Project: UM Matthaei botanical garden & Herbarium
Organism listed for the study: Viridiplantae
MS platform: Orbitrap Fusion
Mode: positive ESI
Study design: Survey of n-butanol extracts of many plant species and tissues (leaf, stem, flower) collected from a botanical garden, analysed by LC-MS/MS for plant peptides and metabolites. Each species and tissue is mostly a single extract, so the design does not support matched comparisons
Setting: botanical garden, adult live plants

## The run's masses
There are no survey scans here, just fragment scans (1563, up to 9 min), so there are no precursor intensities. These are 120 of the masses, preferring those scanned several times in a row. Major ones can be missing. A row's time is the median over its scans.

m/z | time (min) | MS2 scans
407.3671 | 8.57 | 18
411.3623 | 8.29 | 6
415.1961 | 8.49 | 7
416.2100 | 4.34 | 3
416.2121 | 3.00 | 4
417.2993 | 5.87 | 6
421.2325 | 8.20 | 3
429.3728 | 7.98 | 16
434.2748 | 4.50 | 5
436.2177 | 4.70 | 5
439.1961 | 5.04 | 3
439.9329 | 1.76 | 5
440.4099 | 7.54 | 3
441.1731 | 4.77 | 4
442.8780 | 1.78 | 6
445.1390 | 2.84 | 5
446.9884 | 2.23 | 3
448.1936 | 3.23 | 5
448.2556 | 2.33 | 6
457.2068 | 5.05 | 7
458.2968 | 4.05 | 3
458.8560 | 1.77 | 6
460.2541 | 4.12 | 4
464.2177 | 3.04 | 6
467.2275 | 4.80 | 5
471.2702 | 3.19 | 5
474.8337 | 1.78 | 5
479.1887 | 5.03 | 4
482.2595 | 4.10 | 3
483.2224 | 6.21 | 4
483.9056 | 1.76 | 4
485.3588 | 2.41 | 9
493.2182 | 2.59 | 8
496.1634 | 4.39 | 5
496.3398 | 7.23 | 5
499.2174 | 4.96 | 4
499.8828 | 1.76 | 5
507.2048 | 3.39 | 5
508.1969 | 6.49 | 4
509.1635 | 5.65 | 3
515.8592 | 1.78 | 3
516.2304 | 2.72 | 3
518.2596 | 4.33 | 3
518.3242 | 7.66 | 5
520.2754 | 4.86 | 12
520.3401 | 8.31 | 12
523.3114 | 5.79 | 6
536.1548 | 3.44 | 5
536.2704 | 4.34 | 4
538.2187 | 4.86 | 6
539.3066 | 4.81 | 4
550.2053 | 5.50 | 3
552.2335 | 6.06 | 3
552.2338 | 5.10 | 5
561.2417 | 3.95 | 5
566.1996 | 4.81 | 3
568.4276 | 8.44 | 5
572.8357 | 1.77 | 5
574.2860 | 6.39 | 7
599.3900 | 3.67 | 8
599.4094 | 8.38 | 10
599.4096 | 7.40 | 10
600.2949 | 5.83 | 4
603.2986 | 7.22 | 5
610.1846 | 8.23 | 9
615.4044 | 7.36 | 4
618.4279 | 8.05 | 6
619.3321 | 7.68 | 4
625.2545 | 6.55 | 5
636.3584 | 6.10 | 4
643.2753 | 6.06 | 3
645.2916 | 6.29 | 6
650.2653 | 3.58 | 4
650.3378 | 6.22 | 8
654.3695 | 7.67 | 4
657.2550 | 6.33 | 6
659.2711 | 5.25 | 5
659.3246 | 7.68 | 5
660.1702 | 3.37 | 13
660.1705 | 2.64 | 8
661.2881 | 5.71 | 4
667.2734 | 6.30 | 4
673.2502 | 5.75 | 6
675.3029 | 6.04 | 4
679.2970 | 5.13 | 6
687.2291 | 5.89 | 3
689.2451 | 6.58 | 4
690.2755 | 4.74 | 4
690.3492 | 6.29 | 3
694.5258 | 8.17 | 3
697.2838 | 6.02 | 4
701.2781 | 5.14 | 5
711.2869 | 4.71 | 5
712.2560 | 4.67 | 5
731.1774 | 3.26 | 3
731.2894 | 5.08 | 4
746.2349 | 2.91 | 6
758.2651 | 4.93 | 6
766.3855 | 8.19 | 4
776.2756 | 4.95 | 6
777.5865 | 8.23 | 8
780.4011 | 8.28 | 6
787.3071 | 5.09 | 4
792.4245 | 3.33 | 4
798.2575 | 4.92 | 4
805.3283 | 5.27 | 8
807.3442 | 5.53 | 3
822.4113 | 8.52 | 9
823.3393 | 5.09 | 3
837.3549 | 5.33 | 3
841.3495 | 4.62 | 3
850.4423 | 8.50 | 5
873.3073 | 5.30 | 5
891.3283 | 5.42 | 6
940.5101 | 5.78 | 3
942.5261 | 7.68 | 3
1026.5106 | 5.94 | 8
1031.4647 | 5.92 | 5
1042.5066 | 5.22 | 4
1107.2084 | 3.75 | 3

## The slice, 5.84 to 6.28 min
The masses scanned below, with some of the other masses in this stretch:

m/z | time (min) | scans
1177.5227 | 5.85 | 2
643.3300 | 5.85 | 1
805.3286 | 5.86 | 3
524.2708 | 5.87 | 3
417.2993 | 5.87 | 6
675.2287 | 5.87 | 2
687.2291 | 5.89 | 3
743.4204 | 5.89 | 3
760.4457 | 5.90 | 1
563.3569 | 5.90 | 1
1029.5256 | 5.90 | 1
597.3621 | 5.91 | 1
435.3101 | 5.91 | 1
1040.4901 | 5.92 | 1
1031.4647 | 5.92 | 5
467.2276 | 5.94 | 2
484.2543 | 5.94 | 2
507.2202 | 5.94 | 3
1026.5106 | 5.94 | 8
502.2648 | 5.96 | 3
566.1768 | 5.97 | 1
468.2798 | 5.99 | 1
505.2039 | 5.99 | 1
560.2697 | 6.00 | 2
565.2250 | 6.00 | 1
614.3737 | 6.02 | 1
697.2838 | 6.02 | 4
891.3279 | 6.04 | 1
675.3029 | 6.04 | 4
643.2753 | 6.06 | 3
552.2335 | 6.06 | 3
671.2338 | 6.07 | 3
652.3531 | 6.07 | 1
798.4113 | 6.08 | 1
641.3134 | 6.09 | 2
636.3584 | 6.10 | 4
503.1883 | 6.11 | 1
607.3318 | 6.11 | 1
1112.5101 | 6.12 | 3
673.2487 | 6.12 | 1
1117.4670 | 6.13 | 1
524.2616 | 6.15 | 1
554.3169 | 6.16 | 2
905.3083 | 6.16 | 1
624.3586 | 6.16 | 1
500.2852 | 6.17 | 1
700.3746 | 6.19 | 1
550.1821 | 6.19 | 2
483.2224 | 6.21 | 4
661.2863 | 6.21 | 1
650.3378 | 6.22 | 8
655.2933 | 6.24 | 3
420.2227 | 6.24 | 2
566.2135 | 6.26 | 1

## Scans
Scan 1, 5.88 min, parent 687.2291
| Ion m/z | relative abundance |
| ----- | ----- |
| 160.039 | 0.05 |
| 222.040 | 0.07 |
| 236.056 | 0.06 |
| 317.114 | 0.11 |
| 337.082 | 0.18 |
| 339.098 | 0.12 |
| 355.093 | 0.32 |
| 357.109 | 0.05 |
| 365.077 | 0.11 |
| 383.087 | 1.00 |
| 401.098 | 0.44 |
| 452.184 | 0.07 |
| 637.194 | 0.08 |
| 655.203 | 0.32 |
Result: Mass differences fit CH4O to 655.203. Ion C35H35N4O11+, likely [M+H]+ of C35H34N4O11; structure open. Confidence 0.74.

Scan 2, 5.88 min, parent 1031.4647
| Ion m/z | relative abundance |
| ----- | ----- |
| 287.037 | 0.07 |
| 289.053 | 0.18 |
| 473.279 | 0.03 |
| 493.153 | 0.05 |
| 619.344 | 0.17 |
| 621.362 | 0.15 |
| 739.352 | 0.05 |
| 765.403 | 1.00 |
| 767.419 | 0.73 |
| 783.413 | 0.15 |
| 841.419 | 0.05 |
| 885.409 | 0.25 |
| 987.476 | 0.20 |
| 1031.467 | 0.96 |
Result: Mass differences fit CO2 to 987.476, C6H10O4 to 885.409. Likely Nicotianoside IV, C=CC(C)(CCC=C(C)CCC=C(C)CCC=C(C)COC1OC(CO)C(OC2OC(C)C(O)C(O)C2O)C(O)C1O)OC1OC(COC(=O)CC(=O)O)C(OC2OC(C)C(O)C(O)C2O)C(O)C1O or a close isomer (C47H76O23, [M+Na]+). Confidence 0.80.

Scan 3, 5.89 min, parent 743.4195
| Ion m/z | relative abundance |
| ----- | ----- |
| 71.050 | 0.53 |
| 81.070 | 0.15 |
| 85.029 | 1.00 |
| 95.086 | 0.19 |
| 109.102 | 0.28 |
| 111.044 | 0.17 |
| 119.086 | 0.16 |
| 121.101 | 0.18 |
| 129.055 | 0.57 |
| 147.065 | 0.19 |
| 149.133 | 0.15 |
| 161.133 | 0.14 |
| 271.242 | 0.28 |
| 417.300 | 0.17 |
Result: Ion C38H63O14+, likely [M+H]+ of C38H62O14; structure open. Confidence 0.81. Class: Prenol lipids.

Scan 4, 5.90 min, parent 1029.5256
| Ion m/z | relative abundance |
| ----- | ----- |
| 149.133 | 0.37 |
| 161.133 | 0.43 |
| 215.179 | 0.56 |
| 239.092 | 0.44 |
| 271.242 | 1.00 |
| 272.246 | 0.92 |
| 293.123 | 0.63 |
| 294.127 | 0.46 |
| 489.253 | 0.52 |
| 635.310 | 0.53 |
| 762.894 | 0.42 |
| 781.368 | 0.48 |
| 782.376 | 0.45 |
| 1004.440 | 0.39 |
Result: Likely Pisumsaponin I, CC1OC(OC2C(OC3C(OC4CCC5(C)C(CCC6(C)C5CC=C5C7CC(C)(C)CC(OC(=O)CC(=O)O)C7(C)CCC56C)C4(C)CO)OC(C(=O)O)C(O)C3O)OC(CO)C(O)C2O)C(O)C(O)C1O or a close isomer (C51H80O21, [M+H]+). A better scan would help confirm this. Confidence 0.71.

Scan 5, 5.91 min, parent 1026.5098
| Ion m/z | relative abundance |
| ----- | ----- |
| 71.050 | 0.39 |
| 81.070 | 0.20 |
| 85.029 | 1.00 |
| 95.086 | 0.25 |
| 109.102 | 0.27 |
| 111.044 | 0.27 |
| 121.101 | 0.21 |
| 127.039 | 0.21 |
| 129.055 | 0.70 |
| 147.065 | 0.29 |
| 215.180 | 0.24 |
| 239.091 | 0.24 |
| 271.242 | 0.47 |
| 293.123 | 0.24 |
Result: Comes out with scan 2, and the two masses fit one molecule, C47H76O23, as [M+Na]+ there and [M+NH4]+ here. Going by this scan only: Tentatively C=CC(C)(CCC=C(C)CCC=C(C)CCC=C(C)COC1OC(COC(=O)CC(=O)O)C(OC2OC(C)C(O)C(O)C2O)C(O)C1O)OC1OC(CO)C(OC2OC(C)C(O)C(O)C2O)C(O)C1O or a related isomer (C47H76O23, [M+NH4]+). Confidence 0.52.
Candidates for C47H76O23 [M+NH4]+, with the chance of each:
- C=CC(C)(CCC=C(C)CCC=C(C)CCC=C(C)COC1OC(COC(=O)CC(=O)O)C(OC2OC(C)C(O)C(O)C2O)C(O)C1O)OC1OC(CO)C(OC2OC(C)C(O)C(O)C2O)C(O)C1O (0.40)
- Nicotianoside IV, C=CC(C)(CCC=C(C)CCC=C(C)CCC=C(C)COC1OC(CO)C(OC2OC(C)C(O)C(O)C2O)C(O)C1O)OC1OC(COC(=O)CC(=O)O)C(OC2OC(C)C(O)C(O)C2O)C(O)C1O (0.14)
- none of these (0.46)

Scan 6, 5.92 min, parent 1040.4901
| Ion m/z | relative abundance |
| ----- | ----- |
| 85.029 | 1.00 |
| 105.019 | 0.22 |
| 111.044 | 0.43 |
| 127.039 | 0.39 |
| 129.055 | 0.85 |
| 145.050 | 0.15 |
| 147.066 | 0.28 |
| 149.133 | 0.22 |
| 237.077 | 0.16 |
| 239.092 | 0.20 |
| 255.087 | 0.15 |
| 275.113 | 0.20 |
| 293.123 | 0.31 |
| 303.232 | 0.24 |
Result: Ion C47H78NO24+, likely [M+NH4]+ of C47H74O24; structure open. Confidence 0.85.

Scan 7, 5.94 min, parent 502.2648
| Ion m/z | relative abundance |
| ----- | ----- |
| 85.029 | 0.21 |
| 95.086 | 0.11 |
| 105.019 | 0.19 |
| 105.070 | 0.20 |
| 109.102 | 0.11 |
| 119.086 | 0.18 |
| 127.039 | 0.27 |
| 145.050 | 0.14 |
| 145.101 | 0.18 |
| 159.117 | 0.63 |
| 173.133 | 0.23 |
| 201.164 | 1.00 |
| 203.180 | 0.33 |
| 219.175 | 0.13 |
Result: Ion C24H40NO10+, likely [M+NH4]+ of C24H36O10; structure open. Confidence 0.98.

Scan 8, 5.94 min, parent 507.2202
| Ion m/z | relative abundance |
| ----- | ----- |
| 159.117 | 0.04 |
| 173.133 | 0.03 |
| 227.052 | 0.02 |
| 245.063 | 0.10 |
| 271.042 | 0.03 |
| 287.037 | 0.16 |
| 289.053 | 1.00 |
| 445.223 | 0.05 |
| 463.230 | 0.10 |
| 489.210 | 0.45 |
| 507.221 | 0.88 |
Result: Appears at about the same time as scan 7, and together they fit one molecule, C24H36O10, as [M+NH4]+ there and [M+Na]+ here. That would make the ion C24H36NaO10+.

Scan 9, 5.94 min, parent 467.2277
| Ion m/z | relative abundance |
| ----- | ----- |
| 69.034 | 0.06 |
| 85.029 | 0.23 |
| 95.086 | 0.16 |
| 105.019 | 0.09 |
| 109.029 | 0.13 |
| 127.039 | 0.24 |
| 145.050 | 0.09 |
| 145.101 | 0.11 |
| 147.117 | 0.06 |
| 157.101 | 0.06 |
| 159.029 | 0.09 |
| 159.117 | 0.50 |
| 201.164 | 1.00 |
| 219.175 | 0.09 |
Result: Appears at about the same time as scan 7, and the two masses fit one molecule, C24H36O10, as [M+NH4]+ there and [M+H-H2O]+ here. The ion is then C24H35O9+.

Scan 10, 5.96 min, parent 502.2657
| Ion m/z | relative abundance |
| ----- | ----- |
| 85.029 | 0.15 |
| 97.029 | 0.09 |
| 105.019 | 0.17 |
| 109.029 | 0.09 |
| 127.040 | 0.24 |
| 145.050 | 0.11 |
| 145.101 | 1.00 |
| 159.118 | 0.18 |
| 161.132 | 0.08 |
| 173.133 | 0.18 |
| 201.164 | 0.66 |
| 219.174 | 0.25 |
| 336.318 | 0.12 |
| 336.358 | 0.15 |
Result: Ion C24H40NO10+, likely [M+NH4]+ of C24H36O10; structure open. Confidence 0.94.

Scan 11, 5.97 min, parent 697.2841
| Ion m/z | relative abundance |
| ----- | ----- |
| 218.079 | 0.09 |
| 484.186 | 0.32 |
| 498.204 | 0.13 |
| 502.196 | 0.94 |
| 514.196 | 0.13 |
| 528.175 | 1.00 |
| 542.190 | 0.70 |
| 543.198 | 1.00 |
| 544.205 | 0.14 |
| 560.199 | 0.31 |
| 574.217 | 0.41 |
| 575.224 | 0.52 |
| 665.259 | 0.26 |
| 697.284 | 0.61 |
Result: Ion C36H42N4NaO9+, likely [M+Na]+ of C36H42N4O9; structure open. Confidence 0.93.

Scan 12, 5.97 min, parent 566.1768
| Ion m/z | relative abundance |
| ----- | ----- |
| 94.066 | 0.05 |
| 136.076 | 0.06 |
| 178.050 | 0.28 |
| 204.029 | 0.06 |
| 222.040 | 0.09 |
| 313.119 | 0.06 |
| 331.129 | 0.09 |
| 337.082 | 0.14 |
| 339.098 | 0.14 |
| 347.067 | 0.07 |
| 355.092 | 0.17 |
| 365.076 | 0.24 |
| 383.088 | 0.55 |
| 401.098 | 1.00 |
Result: Small ions: 136.076 C8H10NO+. Tentative formulas, best first: C28H28N3O10+, score 0.25.

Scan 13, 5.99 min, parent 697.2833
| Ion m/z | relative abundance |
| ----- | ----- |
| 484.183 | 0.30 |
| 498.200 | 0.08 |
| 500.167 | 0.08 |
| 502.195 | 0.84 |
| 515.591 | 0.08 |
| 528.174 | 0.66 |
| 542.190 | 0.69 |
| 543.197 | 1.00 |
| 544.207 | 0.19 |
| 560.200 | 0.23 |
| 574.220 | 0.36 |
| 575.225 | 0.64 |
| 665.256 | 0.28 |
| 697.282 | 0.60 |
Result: Ion C36H42N4NaO9+, likely [M+Na]+ of C36H42N4O9; structure open. Confidence 0.93.

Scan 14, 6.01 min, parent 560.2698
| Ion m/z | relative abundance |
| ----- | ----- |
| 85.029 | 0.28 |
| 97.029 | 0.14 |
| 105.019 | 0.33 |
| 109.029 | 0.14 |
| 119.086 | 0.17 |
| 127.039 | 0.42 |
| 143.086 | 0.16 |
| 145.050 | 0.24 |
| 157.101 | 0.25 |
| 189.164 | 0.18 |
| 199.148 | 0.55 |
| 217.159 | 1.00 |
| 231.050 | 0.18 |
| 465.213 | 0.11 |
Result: Ion C26H42NO12+, likely [M+NH4]+ of C26H38O12; structure open. Confidence 0.99.

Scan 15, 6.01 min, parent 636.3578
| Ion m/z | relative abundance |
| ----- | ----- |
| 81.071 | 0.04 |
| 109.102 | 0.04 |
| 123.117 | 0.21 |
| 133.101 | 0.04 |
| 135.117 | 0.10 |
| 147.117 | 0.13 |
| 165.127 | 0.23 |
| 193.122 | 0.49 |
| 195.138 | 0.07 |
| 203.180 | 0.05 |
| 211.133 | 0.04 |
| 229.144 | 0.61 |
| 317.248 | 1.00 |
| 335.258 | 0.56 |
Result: Ion formula probably C30H54NO13+. A better scan would help confirm this. Confidence 0.69.

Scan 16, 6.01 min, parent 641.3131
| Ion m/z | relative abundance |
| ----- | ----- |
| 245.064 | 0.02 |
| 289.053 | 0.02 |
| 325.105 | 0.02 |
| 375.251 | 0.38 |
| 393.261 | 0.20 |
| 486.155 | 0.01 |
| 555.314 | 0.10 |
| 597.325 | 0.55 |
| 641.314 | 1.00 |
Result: Mass differences fit CO2 to 597.325, C3H2O3 to 555.314. Ion C30H50NaO13+, likely [M+Na]+ of C30H50O13; structure open. Confidence 0.79.

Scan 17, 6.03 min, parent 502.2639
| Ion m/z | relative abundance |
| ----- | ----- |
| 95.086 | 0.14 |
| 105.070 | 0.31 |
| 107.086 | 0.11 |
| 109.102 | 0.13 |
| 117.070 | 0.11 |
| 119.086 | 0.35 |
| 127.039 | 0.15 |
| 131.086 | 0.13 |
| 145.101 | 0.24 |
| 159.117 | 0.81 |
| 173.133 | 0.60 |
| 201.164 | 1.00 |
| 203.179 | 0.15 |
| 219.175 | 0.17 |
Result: Ion C24H40NO10+, likely [M+NH4]+ of C24H36O10; structure open. Confidence 0.96.

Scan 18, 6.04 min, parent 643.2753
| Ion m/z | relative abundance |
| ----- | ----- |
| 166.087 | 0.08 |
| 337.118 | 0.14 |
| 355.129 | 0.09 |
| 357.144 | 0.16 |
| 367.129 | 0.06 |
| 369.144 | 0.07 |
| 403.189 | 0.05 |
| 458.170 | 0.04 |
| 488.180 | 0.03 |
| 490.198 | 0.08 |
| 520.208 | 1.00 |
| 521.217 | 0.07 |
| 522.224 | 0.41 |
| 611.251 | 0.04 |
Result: Ion C35H39N4O8+, likely [M+H]+ of C35H38N4O8; structure open. Confidence 0.98. Class: Tetrapyrroles and derivatives.
Candidates for C35H38N4O8 [M+H]+, with the chance of each:
- Ep-PxB-6, C=CC1=C(C)C(=Cc2[nH]c(C3c4[nH]c(Cc5[nH]c(C=O)c(C)c5CCO)c(C)c4C(=O)C3C(=O)OC)c(CCC(=O)O)c2C)NC1=O (0.20)
- none of these (0.80)

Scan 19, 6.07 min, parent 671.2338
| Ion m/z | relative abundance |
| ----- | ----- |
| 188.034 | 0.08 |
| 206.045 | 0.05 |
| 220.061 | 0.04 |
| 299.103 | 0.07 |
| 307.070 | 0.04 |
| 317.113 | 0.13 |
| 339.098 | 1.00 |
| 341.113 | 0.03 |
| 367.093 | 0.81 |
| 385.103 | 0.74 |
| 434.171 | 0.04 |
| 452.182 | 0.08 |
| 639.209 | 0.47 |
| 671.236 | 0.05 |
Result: Mass differences fit CH4O to 639.209. Ion formula probably C35H35N4O10+. Confidence 0.70.

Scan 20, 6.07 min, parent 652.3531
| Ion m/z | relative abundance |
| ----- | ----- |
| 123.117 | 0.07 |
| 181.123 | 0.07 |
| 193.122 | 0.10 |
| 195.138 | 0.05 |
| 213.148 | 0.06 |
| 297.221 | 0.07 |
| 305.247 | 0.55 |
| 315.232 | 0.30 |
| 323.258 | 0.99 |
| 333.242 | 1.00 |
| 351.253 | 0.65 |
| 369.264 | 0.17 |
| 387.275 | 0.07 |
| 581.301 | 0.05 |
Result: Small ions: 123.117 C9H15+. Tentative formulas, best first: C30H54NO14+, score 0.73. The first would be C30H50O14 as [M+NH4]+.

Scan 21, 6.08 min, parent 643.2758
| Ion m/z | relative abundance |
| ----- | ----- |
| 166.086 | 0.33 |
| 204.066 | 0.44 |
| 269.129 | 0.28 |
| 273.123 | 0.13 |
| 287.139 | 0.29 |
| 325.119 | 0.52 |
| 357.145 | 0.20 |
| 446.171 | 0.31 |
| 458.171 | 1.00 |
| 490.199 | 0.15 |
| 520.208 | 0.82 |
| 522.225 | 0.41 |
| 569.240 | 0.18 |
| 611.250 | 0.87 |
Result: Level 3: C35H38N4O8 | [M+H]+ | Ep-PxB-6 or isomer | C=CC1=C(C)C(=Cc2[nH]c(C3c4[nH]c(Cc5[nH]c(C=O)c(C)c5CCO)c(C)c4C(=O)C3C(=O)OC)c(CCC(=O)O)c2C)NC1=O

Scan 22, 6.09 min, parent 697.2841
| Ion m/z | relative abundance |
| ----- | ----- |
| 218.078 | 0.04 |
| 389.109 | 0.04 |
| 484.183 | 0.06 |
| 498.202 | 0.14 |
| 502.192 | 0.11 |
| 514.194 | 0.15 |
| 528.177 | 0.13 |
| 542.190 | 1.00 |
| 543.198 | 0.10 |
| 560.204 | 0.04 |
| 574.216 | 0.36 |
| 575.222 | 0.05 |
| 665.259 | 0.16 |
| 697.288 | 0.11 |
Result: Ion C36H42N4NaO9+, likely [M+Na]+ of C36H42N4O9; structure open. Confidence 0.96. Class: Tetrapyrroles and derivatives.

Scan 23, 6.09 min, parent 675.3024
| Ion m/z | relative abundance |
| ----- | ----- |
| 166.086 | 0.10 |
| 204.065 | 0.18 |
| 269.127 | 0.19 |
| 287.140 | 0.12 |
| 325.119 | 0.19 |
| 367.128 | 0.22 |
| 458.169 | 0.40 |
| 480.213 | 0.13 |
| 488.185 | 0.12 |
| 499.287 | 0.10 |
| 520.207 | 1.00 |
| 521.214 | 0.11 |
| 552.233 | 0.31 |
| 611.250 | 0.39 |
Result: Comes out with scan 11, and together they fit one molecule, C36H42N4O9, as [M+Na]+ there and [M+H]+ here. So this ion is probably C36H43N4O9+.

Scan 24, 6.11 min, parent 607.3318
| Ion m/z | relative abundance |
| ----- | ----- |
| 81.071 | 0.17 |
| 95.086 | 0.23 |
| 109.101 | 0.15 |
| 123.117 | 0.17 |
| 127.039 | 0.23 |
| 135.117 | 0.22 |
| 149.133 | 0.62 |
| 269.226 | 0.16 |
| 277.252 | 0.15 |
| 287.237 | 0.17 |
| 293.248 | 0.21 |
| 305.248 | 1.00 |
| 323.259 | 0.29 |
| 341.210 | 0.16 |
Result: Ion formula probably C29H51O13+. Another ion of the same compound would help confirm this. Confidence 0.50.

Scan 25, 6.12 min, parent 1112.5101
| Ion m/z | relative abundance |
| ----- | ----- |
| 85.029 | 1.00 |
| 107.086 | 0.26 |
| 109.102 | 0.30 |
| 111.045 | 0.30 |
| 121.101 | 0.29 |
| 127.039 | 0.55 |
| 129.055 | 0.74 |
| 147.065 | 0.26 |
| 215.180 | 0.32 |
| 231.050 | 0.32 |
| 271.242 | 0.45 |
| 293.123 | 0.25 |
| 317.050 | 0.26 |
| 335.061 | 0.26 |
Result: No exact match. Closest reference: Nicotianoside IV, C=CC(C)(CCC=C(C)CCC=C(C)CCC=C(C)COC1C(C)OC(OC2C(CO)OC(O)C(O)C2O)C(O)C1O)OC1C(C)OC(OC2C(CO)OC(O)C(OC(=O)CC(=O)O)C2O)C(O)C1O ([M+NH4]+ 1026.5116), shifted by +86.0004 (+C3H2O3). Ion C50H82NO26+, neutral C50H78O26. The scaffold is a hypothesis.

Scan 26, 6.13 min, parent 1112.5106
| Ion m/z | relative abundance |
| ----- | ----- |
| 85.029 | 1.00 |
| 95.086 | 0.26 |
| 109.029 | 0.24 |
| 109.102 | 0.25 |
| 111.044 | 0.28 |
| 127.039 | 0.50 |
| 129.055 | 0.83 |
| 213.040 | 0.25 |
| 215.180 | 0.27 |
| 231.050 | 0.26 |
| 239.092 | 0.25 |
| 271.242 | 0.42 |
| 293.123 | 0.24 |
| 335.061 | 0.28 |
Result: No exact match. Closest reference: Nicotianoside IV, C=CC(C)(CCC=C(C)CCC=C(C)CCC=C(C)COC1C(C)OC(OC2C(CO)OC(O)C(O)C2O)C(O)C1O)OC1C(C)OC(OC2C(CO)OC(O)C(OC(=O)CC(=O)O)C2O)C(O)C1O ([M+NH4]+ 1026.5116), shifted by +86.0004 (+C3H2O3). So [M+NH4]+ of C50H78O26. Treat the relationship as a lead only.

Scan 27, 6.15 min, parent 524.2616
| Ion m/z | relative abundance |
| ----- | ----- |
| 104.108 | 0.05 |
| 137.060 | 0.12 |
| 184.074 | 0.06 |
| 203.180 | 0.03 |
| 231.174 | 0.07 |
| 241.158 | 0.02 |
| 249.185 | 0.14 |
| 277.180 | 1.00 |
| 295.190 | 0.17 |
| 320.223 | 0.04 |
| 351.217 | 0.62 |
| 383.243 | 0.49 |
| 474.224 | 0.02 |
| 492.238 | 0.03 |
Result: Tentative formulas, best first: C28H39NNaO7+, score 0.64. The first would be C28H39NO7 as [M+Na]+.

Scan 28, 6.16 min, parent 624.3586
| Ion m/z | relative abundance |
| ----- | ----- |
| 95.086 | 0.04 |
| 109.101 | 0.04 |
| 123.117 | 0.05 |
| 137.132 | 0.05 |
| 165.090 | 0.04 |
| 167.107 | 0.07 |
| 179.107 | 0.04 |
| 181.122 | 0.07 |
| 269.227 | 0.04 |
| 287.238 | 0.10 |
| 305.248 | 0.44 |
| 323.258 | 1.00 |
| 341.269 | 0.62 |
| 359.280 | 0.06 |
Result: Small ions: 167.107 C10H15O2+, 137.132 C10H17+, 123.117 C9H15+. Tentative formulas, best first: C29H54NO13+, score 0.85. The first would be C29H50O13 as [M+NH4]+.

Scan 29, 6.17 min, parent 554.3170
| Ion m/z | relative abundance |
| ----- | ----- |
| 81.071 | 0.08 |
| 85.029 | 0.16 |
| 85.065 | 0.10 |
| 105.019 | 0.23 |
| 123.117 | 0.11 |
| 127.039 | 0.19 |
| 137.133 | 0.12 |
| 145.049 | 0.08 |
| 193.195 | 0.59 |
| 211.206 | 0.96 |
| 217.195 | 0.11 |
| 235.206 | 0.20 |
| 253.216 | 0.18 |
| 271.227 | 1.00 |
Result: Ion C25H48NO12+, likely [M+NH4]+ of C25H44O12; structure open. Confidence 0.99.

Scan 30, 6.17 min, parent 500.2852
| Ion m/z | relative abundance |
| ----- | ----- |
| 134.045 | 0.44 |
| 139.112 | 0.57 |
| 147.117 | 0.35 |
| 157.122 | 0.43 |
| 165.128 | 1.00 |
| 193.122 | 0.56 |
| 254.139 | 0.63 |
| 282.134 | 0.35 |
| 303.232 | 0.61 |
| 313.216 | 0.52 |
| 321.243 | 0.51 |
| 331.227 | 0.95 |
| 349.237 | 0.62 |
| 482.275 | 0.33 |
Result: Composition C25H42NO9+; not identified further. Confidence 0.93.

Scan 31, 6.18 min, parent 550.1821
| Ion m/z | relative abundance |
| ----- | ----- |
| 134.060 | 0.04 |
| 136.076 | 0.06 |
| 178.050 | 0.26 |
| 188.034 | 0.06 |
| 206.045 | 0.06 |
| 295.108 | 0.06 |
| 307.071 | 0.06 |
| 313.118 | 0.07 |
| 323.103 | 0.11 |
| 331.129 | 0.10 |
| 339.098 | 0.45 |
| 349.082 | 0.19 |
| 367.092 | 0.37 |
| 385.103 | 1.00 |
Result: Ion C28H28N3O9+, likely [M+H]+ of C28H27N3O9; structure open. Confidence 0.79.

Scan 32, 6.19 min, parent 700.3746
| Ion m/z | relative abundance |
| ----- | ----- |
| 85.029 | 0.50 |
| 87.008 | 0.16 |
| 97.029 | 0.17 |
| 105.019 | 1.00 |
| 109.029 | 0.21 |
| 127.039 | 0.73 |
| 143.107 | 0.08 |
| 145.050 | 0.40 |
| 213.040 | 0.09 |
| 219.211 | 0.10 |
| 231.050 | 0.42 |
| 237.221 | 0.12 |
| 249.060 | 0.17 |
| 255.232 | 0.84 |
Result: Ion C31H58NO16+, likely [M+NH4]+ of C31H54O16; structure open. Confidence 0.96.

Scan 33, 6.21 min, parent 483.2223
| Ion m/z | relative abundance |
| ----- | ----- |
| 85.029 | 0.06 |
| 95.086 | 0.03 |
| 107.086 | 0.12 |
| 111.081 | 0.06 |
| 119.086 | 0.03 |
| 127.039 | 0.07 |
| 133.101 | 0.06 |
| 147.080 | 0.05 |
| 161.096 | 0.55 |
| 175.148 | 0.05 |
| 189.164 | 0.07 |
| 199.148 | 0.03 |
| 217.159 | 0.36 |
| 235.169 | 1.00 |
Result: Composition C24H35O10+; not identified further. Confidence 0.97. Class: Prenol lipids.

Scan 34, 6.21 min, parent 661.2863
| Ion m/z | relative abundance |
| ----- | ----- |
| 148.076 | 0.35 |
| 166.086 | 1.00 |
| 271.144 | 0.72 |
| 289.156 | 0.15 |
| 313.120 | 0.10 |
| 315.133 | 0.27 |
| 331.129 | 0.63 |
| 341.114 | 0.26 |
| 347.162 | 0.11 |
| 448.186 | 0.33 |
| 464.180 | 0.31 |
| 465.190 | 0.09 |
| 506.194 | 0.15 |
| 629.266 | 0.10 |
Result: Ion C35H41N4O9+, likely [M+H]+ of C35H40N4O9; structure open. Confidence 0.98. Class: Tetrapyrroles and derivatives.

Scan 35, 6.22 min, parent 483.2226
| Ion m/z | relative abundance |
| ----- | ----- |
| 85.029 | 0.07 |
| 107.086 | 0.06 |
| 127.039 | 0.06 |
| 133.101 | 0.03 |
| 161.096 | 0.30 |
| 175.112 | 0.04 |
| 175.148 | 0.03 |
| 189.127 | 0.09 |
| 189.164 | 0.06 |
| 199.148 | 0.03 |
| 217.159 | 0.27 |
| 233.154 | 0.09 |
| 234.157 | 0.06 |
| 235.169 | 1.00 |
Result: Composition C24H35O10+; not identified further. Confidence 0.97.

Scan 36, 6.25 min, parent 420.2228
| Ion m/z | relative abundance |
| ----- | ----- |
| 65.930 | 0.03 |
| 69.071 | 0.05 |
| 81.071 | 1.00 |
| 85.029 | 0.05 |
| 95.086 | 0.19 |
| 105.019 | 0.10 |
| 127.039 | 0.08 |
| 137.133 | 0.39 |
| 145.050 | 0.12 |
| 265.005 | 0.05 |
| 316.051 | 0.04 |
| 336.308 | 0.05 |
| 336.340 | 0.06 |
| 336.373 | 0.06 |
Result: Ion C19H34NO9+, likely [M+NH4]+ of C19H30O9; structure open. Confidence 0.96.
Candidates for C19H30O9 [M+NH4]+, with the chance of each:
- C=CC(C)(CCC=C(C)C)OC1OC(COC(=O)CC(=O)O)C(O)C(O)C1O (0.44)
- CC(C)=CCCC(C)=CCOC1OC(COC(=O)CC(=O)O)C(O)C(O)C1O (0.33)
- none of these (0.23)

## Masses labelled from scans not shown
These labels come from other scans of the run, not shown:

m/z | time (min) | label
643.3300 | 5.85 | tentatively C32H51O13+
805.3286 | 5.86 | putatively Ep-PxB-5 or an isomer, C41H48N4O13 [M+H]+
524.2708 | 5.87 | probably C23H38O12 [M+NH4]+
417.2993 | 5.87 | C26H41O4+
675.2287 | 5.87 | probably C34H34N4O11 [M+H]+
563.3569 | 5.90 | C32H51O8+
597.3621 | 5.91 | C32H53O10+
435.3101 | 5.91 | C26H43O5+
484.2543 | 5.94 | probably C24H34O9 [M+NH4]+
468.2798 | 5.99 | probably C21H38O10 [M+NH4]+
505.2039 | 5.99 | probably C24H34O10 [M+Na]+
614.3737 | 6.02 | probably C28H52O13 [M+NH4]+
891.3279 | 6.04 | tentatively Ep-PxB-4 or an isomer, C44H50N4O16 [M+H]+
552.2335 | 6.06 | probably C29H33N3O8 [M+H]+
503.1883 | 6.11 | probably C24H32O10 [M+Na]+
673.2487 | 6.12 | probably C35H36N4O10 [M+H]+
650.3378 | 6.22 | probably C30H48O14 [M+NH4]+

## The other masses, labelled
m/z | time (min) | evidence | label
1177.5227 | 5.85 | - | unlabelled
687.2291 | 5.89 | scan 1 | probably C35H34N4O11 [M+H]+
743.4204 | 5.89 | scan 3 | probably C38H62O14 [M+H]+
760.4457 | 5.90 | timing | probably [M+NH4]+ of the molecule that gives 743.4204 (C38H62O14)
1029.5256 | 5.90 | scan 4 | likely Pisumsaponin I or an isomer, C51H80O21 [M+H]+
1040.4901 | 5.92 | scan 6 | probably C47H74O24 [M+NH4]+
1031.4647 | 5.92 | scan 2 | likely Nicotianoside IV or an isomer, C47H76O23 [M+Na]+
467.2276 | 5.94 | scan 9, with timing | probably [M+H-H2O]+ of the molecule that gives 502.2648 (C24H36O10)
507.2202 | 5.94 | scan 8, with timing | probably [M+Na]+ of the molecule that gives 502.2648 (C24H36O10)
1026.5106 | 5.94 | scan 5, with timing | tentatively C=CC(C)(CCC=C(C)CCC=C(C)CCC=C(C)COC1OC(COC(=O)CC(=O)O)C(OC2OC(C)C(O)C(O)C2O)C(O)C1O)OC1OC(CO)C(OC2OC(C)C(O)C(O)C2O)C(O)C1O or an isomer, C47H76O23 [M+NH4]+, though it may just be [M+NH4]+ of the molecule that gives 1031.4647 (likely Nicotianoside IV or an isomer)
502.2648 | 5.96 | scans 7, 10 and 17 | probably C24H36O10 [M+NH4]+
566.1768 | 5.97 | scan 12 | unlabelled
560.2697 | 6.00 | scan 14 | probably C26H38O12 [M+NH4]+
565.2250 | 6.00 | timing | probably [M+Na]+ of the molecule that gives 560.2697 (C26H38O12)
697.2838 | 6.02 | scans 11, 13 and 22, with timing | probably [M+Na]+ of the molecule that gives 675.3029 (C36H42N4O9)
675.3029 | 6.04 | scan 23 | probably C36H42N4O9 [M+H]+
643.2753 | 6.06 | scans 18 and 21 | tentatively Ep-PxB-6 or an isomer, C35H38N4O8 [M+H]+
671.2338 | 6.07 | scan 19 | tentatively C35H35N4O10+
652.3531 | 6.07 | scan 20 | unlabelled
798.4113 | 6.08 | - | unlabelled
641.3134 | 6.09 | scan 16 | probably C30H50O13 [M+Na]+
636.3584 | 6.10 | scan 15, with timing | probably [M+NH4]+ of the molecule that gives 641.3134 (C30H50O13)
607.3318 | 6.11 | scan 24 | tentatively C29H51O13+
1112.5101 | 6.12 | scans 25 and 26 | probably C50H78O26 [M+NH4]+
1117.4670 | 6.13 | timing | probably [M+Na]+ of the molecule that gives 1112.5101 (C50H78O26)
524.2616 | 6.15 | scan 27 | unlabelled
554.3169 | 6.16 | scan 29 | probably C25H44O12 [M+NH4]+
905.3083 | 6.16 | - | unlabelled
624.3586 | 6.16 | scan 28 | unlabelled
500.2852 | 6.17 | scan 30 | C25H42NO9+
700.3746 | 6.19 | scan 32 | probably C31H54O16 [M+NH4]+
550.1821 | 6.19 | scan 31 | probably C28H27N3O9 [M+H]+
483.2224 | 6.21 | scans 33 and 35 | C24H35O10+
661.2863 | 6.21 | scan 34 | probably C35H40N4O9 [M+H]+
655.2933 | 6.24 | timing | probably [M+Na]+ of the molecule that gives 650.3378 (C30H48O14)
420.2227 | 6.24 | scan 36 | probably C19H30O9 [M+NH4]+
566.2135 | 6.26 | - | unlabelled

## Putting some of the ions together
- At 5.89 min, 2 masses probably come from one molecule, C38H62O14: 743.4204 [M+H]+ and 760.4457 [M+NH4]+.
- At 5.96 min, 3 masses probably come from one molecule, C24H36O10: 502.2648 [M+NH4]+, 507.2202 [M+Na]+ and 467.2276 [M+H-H2O]+.
- At 6.00 min, 2 masses probably come from one molecule, C26H38O12: 560.2697 [M+NH4]+ and 565.2250 [M+Na]+.
- At 6.04 min, 2 masses probably come from one molecule, C36H42N4O9: 675.3029 [M+H]+ and 697.2838 [M+Na]+.
- At 6.09 min, 2 masses probably come from one molecule, C30H50O13: 641.3134 [M+Na]+ and 636.3584 [M+NH4]+.
- At 6.12 min, 2 masses probably come from one molecule, C50H78O26: 1112.5101 [M+NH4]+ and 1117.4670 [M+Na]+.
- At 6.22 min, 2 masses probably come from one molecule, C30H48O14: 650.3378 [M+NH4]+ and 655.2933 [M+Na]+.